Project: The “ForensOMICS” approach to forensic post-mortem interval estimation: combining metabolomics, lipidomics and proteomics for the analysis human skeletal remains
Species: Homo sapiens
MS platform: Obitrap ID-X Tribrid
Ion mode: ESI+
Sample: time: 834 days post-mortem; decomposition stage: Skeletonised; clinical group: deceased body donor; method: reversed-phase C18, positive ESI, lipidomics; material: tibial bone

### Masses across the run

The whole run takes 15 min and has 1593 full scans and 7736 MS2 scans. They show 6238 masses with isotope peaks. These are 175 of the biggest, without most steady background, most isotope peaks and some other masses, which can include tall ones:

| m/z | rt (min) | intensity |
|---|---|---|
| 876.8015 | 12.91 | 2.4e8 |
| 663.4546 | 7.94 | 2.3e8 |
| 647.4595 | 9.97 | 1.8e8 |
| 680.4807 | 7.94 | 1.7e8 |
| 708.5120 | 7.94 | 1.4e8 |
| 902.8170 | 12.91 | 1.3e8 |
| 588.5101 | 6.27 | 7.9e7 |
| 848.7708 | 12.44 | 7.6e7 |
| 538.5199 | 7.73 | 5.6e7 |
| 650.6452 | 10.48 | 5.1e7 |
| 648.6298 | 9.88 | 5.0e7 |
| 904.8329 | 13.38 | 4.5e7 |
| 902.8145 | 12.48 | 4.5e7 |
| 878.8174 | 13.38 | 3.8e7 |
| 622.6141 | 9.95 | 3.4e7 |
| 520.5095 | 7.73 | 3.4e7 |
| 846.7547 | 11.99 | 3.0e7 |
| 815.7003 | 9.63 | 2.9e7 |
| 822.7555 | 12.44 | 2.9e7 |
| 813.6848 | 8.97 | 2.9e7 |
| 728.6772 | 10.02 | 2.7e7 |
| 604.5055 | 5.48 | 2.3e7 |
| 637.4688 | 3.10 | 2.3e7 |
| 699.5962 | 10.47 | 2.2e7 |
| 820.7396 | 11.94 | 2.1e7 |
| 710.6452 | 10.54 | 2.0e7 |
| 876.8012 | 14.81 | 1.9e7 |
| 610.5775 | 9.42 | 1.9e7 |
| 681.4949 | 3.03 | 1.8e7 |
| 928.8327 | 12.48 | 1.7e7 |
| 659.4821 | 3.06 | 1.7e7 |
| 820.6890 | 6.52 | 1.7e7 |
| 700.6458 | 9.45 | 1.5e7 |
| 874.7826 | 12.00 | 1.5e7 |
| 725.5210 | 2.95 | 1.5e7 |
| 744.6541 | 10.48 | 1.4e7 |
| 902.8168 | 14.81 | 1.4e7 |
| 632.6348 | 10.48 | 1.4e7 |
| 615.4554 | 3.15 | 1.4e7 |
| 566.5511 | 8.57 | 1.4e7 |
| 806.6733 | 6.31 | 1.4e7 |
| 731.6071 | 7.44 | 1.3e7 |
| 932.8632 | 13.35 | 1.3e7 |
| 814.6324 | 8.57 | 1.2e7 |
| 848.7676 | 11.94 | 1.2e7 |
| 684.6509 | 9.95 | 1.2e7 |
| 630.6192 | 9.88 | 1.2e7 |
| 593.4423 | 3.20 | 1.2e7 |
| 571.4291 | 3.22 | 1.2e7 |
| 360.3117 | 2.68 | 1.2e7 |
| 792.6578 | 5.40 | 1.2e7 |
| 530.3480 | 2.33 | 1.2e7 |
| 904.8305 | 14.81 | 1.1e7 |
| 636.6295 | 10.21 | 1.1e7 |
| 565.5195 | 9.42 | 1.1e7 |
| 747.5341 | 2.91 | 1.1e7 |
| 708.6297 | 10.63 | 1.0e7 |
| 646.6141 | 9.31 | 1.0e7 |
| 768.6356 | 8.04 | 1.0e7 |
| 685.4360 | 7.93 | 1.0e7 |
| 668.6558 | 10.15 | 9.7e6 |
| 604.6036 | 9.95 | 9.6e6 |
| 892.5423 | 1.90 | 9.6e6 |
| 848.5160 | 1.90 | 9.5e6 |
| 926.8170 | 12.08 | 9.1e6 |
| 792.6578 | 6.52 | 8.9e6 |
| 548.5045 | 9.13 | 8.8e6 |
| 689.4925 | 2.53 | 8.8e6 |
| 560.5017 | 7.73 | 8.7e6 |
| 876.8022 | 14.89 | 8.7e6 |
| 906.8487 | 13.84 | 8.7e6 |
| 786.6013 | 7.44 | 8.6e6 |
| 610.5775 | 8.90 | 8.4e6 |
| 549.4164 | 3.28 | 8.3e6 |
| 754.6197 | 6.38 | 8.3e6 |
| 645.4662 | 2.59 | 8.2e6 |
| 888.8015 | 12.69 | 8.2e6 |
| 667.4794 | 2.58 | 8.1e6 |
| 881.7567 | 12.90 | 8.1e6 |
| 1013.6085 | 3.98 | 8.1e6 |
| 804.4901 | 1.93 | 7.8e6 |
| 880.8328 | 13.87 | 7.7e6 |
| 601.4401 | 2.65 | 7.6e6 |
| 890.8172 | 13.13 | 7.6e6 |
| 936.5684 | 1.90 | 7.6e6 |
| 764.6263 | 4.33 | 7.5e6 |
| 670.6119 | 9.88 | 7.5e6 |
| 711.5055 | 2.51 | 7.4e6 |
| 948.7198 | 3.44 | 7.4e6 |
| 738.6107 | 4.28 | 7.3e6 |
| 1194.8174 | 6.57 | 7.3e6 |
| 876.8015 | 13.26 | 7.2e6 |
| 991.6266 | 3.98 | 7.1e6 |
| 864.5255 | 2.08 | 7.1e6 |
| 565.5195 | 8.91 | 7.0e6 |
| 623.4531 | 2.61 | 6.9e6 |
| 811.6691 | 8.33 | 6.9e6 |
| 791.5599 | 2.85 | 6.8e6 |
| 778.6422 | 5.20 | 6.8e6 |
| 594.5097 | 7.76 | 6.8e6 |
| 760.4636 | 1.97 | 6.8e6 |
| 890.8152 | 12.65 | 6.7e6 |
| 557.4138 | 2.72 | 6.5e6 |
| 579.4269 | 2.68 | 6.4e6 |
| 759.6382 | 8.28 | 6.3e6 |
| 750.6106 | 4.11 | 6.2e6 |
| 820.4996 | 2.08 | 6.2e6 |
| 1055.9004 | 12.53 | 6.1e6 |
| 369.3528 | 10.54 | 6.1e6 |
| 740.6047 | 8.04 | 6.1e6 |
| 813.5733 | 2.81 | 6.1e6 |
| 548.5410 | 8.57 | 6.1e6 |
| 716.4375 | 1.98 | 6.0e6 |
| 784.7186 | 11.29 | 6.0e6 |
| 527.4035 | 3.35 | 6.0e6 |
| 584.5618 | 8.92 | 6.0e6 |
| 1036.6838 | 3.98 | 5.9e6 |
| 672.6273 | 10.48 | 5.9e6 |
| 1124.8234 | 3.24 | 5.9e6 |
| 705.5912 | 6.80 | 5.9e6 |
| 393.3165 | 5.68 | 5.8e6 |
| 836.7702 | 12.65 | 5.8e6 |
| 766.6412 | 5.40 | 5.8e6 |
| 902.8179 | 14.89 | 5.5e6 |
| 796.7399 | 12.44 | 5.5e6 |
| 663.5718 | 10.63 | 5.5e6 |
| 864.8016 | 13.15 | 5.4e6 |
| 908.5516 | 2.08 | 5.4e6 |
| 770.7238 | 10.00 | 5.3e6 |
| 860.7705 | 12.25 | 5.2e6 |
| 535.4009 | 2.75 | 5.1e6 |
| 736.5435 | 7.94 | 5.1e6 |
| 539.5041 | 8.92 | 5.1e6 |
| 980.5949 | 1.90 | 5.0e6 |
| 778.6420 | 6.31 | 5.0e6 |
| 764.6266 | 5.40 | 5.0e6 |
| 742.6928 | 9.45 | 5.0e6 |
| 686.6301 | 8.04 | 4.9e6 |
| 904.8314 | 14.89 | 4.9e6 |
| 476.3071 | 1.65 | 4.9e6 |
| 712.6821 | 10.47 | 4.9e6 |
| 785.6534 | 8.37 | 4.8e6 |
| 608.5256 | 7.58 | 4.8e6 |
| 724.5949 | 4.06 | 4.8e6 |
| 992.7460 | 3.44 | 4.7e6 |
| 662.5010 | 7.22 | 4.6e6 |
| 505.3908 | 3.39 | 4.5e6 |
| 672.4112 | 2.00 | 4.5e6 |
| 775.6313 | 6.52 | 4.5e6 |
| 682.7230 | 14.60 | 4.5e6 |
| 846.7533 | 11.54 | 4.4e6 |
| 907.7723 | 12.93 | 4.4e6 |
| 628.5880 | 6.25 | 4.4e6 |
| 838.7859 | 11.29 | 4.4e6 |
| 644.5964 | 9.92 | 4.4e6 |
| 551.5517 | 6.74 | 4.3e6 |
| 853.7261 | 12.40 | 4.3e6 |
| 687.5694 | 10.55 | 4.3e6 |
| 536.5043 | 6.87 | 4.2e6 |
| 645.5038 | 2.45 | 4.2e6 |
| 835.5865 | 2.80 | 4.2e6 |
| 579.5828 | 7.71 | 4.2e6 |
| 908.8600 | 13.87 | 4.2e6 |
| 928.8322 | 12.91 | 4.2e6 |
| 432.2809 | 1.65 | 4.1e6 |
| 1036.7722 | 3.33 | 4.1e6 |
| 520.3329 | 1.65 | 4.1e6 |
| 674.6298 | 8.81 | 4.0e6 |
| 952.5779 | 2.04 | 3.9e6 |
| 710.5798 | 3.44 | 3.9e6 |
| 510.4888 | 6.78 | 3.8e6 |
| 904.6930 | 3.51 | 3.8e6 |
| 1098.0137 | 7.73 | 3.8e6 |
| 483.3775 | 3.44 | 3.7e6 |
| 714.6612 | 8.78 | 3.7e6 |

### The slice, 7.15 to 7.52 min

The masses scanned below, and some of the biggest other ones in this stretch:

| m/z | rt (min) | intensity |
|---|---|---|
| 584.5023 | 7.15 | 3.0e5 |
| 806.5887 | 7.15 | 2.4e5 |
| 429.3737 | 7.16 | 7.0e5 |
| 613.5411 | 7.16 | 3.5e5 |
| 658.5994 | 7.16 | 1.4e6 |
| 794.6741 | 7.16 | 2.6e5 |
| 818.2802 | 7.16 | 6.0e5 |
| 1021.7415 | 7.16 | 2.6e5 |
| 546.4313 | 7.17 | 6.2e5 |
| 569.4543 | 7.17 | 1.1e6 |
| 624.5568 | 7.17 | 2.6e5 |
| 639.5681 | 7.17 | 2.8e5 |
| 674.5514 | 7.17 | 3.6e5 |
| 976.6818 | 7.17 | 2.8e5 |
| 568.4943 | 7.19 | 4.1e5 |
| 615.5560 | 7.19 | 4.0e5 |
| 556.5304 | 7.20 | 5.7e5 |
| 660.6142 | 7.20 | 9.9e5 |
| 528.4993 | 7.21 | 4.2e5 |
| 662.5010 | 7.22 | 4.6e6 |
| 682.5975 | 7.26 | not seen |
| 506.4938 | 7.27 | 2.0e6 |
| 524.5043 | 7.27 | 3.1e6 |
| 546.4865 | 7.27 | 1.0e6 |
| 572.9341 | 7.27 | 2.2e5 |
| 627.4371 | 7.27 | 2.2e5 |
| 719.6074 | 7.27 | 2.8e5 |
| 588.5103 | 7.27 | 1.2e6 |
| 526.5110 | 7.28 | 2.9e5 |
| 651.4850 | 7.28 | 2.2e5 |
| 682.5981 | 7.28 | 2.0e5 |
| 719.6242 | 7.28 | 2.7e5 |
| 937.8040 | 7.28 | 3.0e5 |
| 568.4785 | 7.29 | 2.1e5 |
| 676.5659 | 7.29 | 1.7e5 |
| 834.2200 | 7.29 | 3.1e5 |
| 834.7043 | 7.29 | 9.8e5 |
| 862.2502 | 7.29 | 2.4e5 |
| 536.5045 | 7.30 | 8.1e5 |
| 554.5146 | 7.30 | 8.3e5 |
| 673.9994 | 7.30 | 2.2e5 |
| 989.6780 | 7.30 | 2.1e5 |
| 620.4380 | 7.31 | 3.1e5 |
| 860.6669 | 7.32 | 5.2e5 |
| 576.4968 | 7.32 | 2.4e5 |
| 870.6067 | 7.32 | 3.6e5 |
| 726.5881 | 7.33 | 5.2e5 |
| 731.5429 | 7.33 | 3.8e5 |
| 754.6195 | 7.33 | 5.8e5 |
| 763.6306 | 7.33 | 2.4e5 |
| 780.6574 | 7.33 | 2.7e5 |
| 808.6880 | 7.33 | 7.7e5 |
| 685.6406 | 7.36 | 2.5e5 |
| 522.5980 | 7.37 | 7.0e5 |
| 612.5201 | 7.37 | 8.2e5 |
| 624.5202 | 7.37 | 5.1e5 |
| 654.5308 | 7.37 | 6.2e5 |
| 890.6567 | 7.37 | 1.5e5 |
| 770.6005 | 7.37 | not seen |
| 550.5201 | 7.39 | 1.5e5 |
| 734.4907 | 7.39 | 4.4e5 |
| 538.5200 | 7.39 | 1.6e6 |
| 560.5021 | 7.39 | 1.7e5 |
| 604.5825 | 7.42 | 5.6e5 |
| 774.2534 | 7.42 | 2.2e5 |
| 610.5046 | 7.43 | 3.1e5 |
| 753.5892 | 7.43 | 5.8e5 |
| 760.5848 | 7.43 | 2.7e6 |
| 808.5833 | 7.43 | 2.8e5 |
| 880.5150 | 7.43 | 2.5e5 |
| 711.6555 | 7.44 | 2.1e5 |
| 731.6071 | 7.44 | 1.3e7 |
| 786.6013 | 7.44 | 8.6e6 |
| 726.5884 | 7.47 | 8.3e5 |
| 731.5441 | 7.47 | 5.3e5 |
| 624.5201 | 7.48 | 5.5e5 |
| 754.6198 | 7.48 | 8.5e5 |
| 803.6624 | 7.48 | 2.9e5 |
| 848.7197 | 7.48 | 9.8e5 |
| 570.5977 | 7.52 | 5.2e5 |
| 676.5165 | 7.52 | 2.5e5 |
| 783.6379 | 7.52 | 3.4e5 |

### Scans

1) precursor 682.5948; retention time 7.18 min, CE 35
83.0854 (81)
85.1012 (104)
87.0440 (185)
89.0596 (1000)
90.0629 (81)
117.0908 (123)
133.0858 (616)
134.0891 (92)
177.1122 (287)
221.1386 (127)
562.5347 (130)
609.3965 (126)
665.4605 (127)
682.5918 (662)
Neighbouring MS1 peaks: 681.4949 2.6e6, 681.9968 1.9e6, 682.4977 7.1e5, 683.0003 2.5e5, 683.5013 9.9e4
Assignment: By mass alone: 117.0908 C6H13O2+, 89.0596 C4H9O2+, 87.0440 C4H7O2+, 85.1012 C6H13+, 83.0854 C6H11+. Possible markers: 89.0596 (polyethylene glycol unit). No formula scored well. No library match.

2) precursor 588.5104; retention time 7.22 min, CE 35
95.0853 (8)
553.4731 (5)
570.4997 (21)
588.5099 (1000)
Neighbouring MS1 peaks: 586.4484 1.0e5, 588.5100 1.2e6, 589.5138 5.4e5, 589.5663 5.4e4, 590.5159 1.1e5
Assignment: Tentative composition C36H66N3O3+. A better scan would help confirm this. Confidence 0.88.
Assigned peaks: 588.5099: C36H66N3O3+ (precursor); 570.4997: C36H64N3O2+ loss of H2O; 553.4731: C36H61N2O2+ loss of H2O + NH3; 95.0853: C7H11+

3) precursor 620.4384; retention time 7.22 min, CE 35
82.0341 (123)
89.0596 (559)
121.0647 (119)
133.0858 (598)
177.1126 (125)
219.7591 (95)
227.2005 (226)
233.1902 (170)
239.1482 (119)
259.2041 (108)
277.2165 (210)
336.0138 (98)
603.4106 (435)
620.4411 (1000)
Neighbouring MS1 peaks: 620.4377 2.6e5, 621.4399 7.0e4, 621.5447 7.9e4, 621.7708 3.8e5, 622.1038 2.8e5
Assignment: Precursor loses NH3 to 603.4106. By mass alone: 121.0647 C8H9O+, 89.0596 C4H9O2+. Possible markers: 89.0596 (polyethylene glycol unit). No formula scored well. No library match. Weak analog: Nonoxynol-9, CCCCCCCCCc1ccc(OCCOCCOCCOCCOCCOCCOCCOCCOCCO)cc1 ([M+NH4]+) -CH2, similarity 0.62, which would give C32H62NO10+.

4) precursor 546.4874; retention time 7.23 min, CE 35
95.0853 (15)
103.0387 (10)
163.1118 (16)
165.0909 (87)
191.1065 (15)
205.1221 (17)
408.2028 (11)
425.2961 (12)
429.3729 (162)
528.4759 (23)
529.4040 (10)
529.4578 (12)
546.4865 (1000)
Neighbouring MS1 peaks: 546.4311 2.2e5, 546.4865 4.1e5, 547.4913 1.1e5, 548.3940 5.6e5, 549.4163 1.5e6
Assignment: The ion is C33H65NNaO3+. Another ion of the same compound would help confirm this.

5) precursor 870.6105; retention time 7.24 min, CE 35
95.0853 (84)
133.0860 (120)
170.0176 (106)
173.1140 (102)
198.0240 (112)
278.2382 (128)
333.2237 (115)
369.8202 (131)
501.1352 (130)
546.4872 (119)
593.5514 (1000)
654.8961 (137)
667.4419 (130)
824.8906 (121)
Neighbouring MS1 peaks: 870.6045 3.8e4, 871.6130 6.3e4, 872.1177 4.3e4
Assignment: By mass alone: 95.0853 C7H11+. No formula scored well. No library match.

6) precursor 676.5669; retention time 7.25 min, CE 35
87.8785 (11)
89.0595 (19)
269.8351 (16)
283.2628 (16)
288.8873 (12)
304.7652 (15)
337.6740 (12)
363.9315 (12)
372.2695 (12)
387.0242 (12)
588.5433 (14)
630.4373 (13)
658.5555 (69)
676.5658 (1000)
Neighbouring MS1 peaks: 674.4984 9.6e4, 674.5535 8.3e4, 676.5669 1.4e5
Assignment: Reads as inorganic or metal-containing ion. Confidence 0.65.

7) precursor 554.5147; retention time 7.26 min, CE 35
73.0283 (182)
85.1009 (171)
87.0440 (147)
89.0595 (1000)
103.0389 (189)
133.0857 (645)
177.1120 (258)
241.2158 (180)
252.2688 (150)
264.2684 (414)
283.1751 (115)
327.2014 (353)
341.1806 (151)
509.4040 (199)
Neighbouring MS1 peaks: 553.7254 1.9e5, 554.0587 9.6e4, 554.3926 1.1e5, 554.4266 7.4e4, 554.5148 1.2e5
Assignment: Ion C34H68NO4+, likely [M+H]+ of C34H67NO4; structure open. A better scan would help confirm this. Confidence 0.93. The spectrum may be mixed.
Assigned peaks: 264.2684: C18H34N+; 252.2688: C17H34N+; 241.2158: C15H29O2+; 103.0389: C4H7O3+; 87.0440: C4H7O2+; 85.1009: C6H13+; 73.0283: C3H5O2+

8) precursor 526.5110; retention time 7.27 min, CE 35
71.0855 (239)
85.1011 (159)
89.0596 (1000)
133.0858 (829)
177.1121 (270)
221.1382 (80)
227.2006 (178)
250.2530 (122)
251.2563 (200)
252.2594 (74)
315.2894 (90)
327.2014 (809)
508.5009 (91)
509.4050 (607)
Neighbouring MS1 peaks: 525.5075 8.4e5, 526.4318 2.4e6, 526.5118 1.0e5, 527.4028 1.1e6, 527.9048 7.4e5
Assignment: Probably Cer 33:1;O2, C33H65NO3, as [M+H]+. What was isolated is the M+2 isotope of that ion. Confidence 0.70. The spectrum may be mixed.

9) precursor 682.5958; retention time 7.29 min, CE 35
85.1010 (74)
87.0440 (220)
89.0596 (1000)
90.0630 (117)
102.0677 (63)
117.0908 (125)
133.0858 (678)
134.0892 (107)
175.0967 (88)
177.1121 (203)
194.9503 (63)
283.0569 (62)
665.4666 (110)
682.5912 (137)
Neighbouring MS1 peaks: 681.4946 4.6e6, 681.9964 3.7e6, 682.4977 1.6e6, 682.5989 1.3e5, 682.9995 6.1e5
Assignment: By mass alone: 117.0908 C6H13O2+, 89.0596 C4H9O2+, 87.0440 C4H7O2+, 85.1010 C6H13+. Possible markers: 89.0596 (polyethylene glycol unit). No formula scored well. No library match. The spectrum may be mixed.

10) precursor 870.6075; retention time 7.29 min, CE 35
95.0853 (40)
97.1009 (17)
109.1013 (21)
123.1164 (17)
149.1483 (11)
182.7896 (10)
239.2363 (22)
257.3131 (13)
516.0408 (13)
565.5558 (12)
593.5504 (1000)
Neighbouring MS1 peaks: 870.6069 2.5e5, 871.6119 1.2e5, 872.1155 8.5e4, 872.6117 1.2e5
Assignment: PI 35:0, C44H85O13P, [M+NH4]+; phosphatidylinositol by its class-specific fragments.
Assigned peaks: 593.5504: C38H73O4+

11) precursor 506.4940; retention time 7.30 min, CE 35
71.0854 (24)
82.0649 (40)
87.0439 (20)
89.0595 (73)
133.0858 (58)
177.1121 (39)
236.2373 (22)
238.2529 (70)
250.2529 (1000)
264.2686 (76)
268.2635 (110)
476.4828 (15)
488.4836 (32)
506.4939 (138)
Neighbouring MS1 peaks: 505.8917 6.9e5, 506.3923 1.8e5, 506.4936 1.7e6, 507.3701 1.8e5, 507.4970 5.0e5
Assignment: The ion is C33H64NO2+. Confidence 1.00.
Assigned peaks: 506.4939: C33H64NO2+ (precursor); 268.2635: C17H34NO+; 264.2686: C18H34N+; 250.2529: C17H32N+; 238.2529: C16H32N+

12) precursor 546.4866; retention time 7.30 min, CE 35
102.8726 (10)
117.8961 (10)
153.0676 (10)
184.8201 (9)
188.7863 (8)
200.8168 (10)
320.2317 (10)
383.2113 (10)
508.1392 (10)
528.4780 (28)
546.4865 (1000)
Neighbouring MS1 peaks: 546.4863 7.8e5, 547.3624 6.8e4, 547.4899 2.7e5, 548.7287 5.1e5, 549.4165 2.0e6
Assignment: The ion is C33H65NNaO3+. Another ion of the same compound would help confirm this.

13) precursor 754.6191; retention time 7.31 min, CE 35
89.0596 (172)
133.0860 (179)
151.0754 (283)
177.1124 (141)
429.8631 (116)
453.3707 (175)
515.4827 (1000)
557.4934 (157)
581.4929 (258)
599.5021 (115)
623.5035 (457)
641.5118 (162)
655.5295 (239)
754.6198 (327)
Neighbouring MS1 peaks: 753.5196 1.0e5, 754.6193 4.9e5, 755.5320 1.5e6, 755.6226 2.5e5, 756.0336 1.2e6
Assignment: Tentative composition C44H84NO8+. A better scan would help confirm this. Confidence 0.77.
Assigned peaks: 754.6198: C44H84NO8+ (precursor); 655.5295: C42H71O5+; 641.5118: C41H69O5+; 623.5035: C41H67O4+; 515.4827: C35H63O2+; 151.0754: C9H11O2+

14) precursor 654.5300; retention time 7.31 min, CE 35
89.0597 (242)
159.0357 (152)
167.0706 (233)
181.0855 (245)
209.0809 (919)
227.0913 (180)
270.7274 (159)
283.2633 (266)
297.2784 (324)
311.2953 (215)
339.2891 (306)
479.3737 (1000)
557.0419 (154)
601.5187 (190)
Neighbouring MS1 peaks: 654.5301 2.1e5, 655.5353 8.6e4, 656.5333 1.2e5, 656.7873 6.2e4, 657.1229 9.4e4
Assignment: By mass alone: 167.0706 C9H11O3+, 89.0597 C4H9O2+. Possible markers: 89.0597 (polyethylene glycol unit). No formula scored well. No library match.

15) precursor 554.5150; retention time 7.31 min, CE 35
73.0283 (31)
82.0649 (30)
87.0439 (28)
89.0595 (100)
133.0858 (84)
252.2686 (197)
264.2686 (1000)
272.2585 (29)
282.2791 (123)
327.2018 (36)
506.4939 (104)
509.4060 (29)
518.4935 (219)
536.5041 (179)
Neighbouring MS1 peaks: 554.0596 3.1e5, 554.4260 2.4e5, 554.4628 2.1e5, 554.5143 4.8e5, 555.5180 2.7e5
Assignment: Ion C34H68NO4+, likely [M+H]+ of C34H67NO4; structure open. Confidence 0.96.
Assigned peaks: 536.5041: C34H66NO3+ loss of H2O; 518.4935: C34H64NO2+ loss of 2 H2O; 506.4939: C33H64NO2+ loss of CH4O2; 282.2791: C18H36NO+; 264.2686: C18H34N+; 252.2686: C17H34N+

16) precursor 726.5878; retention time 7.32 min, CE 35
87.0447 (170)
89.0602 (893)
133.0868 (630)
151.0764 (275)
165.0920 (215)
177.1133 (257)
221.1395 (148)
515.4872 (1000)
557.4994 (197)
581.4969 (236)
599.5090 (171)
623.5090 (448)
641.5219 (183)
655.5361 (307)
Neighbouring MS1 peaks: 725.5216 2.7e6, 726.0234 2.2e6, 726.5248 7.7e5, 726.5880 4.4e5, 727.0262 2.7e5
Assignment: Tentative composition C42H80NO8+. The spectrum may be mixed.

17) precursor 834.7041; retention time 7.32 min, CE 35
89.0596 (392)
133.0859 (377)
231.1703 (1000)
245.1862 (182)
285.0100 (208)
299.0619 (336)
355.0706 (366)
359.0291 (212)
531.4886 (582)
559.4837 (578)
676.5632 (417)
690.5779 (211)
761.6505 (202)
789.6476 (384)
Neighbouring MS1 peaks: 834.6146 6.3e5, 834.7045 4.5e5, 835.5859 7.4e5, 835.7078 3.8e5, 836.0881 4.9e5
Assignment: Reads as siloxane background ion. A better scan would help confirm this. Confidence 0.93. The spectrum may be mixed.

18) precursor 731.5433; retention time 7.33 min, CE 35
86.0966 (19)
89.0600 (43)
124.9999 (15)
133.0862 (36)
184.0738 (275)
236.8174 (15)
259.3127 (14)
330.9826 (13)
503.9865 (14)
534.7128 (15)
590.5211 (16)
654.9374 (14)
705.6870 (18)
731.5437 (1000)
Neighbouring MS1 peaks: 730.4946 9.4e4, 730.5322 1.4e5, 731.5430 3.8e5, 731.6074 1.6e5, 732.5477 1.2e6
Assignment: By mass alone: 89.0600 C4H9O2+, 86.0966 C5H12N+. Possible markers: 89.0600 (polyethylene glycol unit). No formula scored well. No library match.

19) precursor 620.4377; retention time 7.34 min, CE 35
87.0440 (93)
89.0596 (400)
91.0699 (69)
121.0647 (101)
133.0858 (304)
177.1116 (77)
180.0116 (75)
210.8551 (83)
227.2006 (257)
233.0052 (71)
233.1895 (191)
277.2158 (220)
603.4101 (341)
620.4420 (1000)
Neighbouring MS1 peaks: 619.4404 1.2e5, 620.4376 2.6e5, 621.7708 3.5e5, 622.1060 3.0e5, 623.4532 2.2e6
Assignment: Precursor loses NH3 to 603.4101. By mass alone: 121.0647 C8H9O+, 89.0596 C4H9O2+, 87.0440 C4H7O2+. Possible markers: 89.0596 (polyethylene glycol unit). No formula scored well. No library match. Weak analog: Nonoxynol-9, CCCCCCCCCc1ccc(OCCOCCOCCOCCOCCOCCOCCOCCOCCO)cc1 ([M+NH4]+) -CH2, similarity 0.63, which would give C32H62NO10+.

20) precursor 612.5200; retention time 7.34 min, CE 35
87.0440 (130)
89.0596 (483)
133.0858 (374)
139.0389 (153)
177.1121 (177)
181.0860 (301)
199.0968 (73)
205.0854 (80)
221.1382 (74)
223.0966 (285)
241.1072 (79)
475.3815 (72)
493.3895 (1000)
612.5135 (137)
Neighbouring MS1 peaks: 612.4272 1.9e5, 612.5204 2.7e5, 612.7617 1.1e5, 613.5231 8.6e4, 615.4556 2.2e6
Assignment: By mass alone: 139.0389 C7H7O3+, 89.0596 C4H9O2+, 87.0440 C4H7O2+. Possible markers: 89.0596 (polyethylene glycol unit). No formula scored well. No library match. The spectrum may be mixed.

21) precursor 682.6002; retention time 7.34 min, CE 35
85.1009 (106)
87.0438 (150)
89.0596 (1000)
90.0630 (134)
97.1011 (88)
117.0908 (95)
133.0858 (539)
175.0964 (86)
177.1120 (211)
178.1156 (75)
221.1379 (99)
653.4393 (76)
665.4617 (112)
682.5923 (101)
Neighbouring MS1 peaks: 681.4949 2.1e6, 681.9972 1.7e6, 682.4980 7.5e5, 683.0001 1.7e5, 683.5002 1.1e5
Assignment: Tentative composition C41H80NO6+. Confidence 0.61.
Assigned peaks: 682.5923: C41H80NO6+ (precursor); 175.0964: C8H15O4+; 117.0908: C6H13O2+; 97.1011: C7H13+; 87.0438: C4H7O2+; 85.1009: C6H13+

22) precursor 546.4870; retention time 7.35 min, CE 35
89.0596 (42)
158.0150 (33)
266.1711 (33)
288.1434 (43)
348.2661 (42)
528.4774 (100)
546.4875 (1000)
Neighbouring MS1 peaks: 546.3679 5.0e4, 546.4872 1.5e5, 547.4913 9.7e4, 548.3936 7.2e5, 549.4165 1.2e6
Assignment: Tentative composition C33H65NNaO3+. Another ion of the same compound would help confirm this.

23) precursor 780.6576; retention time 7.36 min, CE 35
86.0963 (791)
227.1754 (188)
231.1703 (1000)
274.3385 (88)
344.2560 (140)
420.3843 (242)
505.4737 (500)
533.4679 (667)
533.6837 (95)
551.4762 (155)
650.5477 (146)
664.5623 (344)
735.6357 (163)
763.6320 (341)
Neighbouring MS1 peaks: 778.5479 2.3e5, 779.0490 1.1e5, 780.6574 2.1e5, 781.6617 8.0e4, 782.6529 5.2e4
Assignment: Precursor loses NH3 to 763.6320, CH3NO to 735.6357. By mass alone: 86.0963 C5H12N+. Possible markers: 86.0963 (leucine or isoleucine immonium). No formula scored well. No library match.

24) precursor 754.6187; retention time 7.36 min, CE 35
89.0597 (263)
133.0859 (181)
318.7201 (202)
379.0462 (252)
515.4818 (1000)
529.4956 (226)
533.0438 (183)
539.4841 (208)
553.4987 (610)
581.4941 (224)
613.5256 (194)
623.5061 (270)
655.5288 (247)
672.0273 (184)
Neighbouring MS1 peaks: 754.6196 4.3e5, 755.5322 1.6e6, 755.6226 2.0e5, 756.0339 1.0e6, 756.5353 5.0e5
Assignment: Tentative composition C44H84NO8+. A better scan would help confirm this.

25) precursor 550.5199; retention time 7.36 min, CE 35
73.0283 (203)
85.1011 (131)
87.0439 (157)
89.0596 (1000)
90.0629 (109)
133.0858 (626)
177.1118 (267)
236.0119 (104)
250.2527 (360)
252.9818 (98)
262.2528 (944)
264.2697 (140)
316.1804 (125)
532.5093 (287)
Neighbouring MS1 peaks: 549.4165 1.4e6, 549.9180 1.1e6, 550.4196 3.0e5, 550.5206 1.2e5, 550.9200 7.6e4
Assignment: Tentatively the lipid Cer 35:2;O2 (C35H67NO3, [M+H]+). Confidence 0.61. The spectrum may be mixed.
Assigned peaks: 532.5093: C35H66NO2+ loss of H2O; 262.2528: C18H32N+; 250.2527: C17H32N+; 87.0439: C4H7O2+; 85.1011: C6H13+; 73.0283: C3H5O2+

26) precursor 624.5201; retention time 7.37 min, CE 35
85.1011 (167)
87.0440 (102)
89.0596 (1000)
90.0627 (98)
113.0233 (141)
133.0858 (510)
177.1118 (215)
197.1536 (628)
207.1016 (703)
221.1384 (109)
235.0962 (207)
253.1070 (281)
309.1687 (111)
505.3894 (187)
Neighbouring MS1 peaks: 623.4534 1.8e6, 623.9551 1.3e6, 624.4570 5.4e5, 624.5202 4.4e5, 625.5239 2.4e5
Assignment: Tentative composition C37H70NO6+. The call may need more than this one scan. Confidence 0.80. The spectrum may be mixed.
Assigned peaks: 309.1687: C17H25O5+; 253.1070: C13H17O5+; 235.0962: C13H15O4+; 207.1016: C12H15O3+; 197.1536: C12H21O2+; 113.0233: C5H5O3+; 87.0440: C4H7O2+; 85.1011: C6H13+

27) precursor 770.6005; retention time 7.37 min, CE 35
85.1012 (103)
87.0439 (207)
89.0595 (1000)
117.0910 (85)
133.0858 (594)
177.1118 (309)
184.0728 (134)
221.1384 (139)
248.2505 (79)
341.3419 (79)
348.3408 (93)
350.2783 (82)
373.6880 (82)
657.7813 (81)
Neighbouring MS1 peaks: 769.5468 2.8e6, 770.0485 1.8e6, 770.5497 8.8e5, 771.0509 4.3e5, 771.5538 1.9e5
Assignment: By mass alone: 117.0910 C6H13O2+, 89.0595 C4H9O2+, 87.0439 C4H7O2+, 85.1012 C6H13+. Possible markers: 89.0595 (polyethylene glycol unit). No formula scored well. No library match.

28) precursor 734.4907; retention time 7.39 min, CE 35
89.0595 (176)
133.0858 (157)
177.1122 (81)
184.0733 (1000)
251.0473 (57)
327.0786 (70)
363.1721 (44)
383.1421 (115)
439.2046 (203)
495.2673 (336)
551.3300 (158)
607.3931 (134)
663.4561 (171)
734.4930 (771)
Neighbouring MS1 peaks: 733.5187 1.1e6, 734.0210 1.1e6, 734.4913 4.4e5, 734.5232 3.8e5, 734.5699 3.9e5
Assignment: By mass alone: 89.0595 C4H9O2+. Possible markers: 89.0595 (polyethylene glycol unit). No formula scored well. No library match. The spectrum may be mixed.

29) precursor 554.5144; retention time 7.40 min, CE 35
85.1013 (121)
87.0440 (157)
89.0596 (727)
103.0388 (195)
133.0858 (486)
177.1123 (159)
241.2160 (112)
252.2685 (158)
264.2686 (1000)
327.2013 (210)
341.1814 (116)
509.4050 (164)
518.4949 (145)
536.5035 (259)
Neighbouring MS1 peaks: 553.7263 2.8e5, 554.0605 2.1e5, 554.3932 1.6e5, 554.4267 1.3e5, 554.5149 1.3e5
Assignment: Tentative composition C34H68NO4+. Another ion of the same compound would help confirm this. Confidence 0.81. The spectrum may be mixed.
Assigned peaks: 536.5035: C34H66NO3+ loss of H2O; 264.2686: C18H34N+; 252.2685: C17H34N+; 241.2160: C15H29O2+; 103.0388: C4H7O3+; 87.0440: C4H7O2+; 85.1013: C6H13+

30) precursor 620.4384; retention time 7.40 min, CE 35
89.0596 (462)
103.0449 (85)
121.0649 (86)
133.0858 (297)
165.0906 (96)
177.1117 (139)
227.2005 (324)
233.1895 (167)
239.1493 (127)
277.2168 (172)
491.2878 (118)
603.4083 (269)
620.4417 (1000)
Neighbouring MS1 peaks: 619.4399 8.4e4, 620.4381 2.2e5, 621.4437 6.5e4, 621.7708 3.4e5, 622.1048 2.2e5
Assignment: By mass alone: 121.0649 C8H9O+, 89.0596 C4H9O2+. Possible markers: 89.0596 (polyethylene glycol unit). No formula scored well. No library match. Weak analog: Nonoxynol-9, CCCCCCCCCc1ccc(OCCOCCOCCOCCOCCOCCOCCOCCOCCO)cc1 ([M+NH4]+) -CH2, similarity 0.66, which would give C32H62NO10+.

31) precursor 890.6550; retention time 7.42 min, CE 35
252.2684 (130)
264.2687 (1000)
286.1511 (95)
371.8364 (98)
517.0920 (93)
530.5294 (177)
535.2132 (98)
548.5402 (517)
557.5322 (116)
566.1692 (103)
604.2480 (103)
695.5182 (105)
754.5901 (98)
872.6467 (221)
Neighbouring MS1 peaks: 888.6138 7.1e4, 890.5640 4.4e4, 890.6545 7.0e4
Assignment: Ion C48H92NO13+, likely [M+H]+ of C48H91NO13; structure open. Confidence 1.00. Class: Sphingolipids.
Assigned peaks: 872.6467: C48H90NO12+ loss of H2O; 548.5402: C36H70NO2+; 530.5294: C36H68NO+; 264.2687: C18H34N+; 252.2684: C17H34N+

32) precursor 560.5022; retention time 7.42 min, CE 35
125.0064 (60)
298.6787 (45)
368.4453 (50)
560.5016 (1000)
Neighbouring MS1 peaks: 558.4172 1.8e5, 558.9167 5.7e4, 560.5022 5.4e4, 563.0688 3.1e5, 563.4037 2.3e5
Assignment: The ion is C34H67NNaO3+. Another ion of the same compound would help confirm this.

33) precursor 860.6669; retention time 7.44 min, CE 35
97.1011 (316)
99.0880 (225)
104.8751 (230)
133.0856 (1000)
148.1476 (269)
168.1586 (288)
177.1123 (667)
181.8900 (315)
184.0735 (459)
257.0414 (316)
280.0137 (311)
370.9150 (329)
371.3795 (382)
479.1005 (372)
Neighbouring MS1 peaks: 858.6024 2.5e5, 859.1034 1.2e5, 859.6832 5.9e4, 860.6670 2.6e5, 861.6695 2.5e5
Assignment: By mass alone: 97.1011 C7H13+. No formula scored well. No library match.

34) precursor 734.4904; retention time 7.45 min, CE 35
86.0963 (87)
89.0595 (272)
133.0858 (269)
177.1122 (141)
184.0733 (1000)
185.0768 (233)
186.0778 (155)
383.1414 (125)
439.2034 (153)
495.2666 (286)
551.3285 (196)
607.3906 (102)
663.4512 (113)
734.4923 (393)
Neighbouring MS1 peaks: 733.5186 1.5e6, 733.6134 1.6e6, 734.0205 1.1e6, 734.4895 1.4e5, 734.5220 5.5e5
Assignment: By mass alone: 89.0595 C4H9O2+, 86.0963 C5H12N+. Possible markers: 89.0595 (polyethylene glycol unit). No formula scored well. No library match. The spectrum may be mixed.

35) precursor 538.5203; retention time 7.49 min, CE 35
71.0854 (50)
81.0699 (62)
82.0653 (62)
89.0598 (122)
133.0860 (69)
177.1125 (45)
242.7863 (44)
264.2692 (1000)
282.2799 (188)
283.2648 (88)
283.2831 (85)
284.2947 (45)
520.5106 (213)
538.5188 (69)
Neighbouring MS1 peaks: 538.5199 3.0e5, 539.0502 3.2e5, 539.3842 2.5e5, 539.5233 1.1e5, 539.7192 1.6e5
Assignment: Probably Cer 34:1;O2, C34H67NO3, as [M+H]+. Confidence 0.74. The spectrum may be mixed.
Assigned peaks: 538.5188: C34H68NO3+ (precursor); 284.2947: C18H38NO+; 282.2799: C18H36NO+; 264.2692: C18H34N+; 82.0653: C5H8N+; 81.0699: C6H9+; 71.0854: C5H11+

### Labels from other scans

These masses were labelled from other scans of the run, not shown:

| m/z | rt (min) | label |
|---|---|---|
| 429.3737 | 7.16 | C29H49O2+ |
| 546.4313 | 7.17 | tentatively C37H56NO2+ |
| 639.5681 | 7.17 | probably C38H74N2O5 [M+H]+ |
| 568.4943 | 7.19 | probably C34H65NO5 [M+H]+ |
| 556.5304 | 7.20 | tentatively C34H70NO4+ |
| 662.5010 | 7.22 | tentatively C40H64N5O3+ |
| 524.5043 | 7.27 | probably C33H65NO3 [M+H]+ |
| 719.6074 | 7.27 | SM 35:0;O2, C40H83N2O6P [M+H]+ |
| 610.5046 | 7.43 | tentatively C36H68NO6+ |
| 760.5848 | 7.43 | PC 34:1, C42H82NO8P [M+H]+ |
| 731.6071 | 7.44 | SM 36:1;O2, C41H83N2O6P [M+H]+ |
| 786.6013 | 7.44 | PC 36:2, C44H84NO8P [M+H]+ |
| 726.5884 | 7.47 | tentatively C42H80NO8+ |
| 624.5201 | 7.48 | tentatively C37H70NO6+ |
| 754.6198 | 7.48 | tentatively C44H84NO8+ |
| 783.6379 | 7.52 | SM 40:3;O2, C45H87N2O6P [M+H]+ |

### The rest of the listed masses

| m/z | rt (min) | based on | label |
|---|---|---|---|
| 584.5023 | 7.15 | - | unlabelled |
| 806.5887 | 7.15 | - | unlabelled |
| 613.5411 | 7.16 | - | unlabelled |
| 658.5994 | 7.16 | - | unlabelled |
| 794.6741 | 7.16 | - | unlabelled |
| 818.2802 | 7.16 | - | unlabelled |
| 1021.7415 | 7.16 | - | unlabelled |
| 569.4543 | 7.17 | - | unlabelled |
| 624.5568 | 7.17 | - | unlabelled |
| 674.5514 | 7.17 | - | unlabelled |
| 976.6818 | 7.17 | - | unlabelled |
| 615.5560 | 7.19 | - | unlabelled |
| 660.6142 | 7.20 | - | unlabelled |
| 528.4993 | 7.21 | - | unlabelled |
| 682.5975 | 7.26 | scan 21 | tentatively C41H80NO6+ (not in the survey scan, so doubtful) |
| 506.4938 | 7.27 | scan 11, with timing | probably [M+H-H2O]+ of the molecule that gives 524.5043 (C33H65NO3) |
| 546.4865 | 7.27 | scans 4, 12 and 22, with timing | probably [M+Na]+ of the molecule that gives 524.5043 (C33H65NO3) |
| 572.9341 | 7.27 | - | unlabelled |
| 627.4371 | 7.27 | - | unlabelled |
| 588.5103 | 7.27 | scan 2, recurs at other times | tentatively C36H66N3O3+ (perhaps background, or a peak's tail) |
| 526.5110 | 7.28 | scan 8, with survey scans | probably an isotope peak of 524.5043 |
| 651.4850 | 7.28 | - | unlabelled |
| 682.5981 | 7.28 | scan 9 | unlabelled |
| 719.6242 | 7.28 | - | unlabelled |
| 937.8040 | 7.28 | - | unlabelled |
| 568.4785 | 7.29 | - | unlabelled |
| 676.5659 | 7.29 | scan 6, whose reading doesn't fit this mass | unlabelled |
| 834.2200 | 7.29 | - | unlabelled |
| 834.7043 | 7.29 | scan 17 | probably a siloxane background ion |
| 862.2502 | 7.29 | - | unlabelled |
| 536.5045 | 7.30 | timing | probably [M+H-H2O]+ of the molecule that gives 554.5146 (C34H67NO4) |
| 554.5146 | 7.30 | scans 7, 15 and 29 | probably C34H67NO4 [M+H]+ (the spectrum may be mixed) |
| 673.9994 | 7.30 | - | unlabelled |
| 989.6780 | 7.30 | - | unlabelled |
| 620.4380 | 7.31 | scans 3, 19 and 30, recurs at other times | unlabelled (perhaps background, or a peak's tail) |
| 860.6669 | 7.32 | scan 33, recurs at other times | unlabelled (perhaps background, or a peak's tail) |
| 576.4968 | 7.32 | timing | probably [M+Na]+ of the molecule that gives 554.5146 (C34H67NO4) |
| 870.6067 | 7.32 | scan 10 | PI 35:0, C44H85O13P [M+NH4]+ |
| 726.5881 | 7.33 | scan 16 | tentatively C42H80NO8+ (the spectrum may be mixed) |
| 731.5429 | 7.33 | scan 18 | unlabelled |
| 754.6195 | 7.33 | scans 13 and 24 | tentatively C44H84NO8+ |
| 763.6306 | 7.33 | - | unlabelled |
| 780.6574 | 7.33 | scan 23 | unlabelled |
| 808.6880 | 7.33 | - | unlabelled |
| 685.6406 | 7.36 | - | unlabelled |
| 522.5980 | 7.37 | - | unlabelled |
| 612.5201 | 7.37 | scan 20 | unlabelled |
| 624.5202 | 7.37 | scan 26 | tentatively C37H70NO6+ (the spectrum may be mixed) |
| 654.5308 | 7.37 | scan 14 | unlabelled |
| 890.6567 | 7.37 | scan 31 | probably C48H91NO13 [M+H]+ |
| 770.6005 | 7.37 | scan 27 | unlabelled |
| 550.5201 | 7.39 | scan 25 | tentatively Cer 35:2;O2, C35H67NO3 [M+H]+ (the spectrum may be mixed) |
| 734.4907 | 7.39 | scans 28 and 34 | unlabelled |
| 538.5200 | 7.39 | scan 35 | likely Cer 34:1;O2, C34H67NO3 [M+H]+ (the spectrum may be mixed) |
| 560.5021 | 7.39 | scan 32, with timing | probably [M+Na]+ of the molecule that gives 538.5200 (likely Cer 34:1;O2) |
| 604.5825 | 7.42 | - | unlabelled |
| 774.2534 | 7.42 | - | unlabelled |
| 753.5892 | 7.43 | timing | probably [M+Na]+ of the molecule that gives 731.6071 (SM 36:1;O2) |
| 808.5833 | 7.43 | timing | probably [M+Na]+ of the molecule that gives 786.6013 (PC 36:2) |
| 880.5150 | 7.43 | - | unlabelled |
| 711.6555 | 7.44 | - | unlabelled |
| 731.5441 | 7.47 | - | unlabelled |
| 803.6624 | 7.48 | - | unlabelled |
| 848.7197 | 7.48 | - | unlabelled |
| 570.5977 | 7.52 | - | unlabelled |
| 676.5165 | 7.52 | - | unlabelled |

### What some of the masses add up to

- At 7.27 min, 3 masses probably come from one molecule, C33H65NO3: 524.5043 [M+H]+, 546.4865 [M+Na]+ and 506.4938 [M+H-H2O]+.
- At 7.30 min, 3 masses probably come from one molecule, C34H67NO4: 554.5146 [M+H]+, 576.4968 [M+Na]+ and 536.5045 [M+H-H2O]+.
- At 7.39 min, 2 masses probably come from one molecule, likely Cer 34:1;O2 (C34H67NO3): 538.5200 [M+H]+ and 560.5021 [M+Na]+.
- At 7.44 min, 2 masses probably come from one molecule, SM 36:1;O2 (C41H83N2O6P): 731.6071 [M+H]+ and 753.5892 [M+Na]+.
- At 7.44 min, 2 masses probably come from one molecule, PC 36:2 (C44H84NO8P): 786.6013 [M+H]+ and 808.5833 [M+Na]+.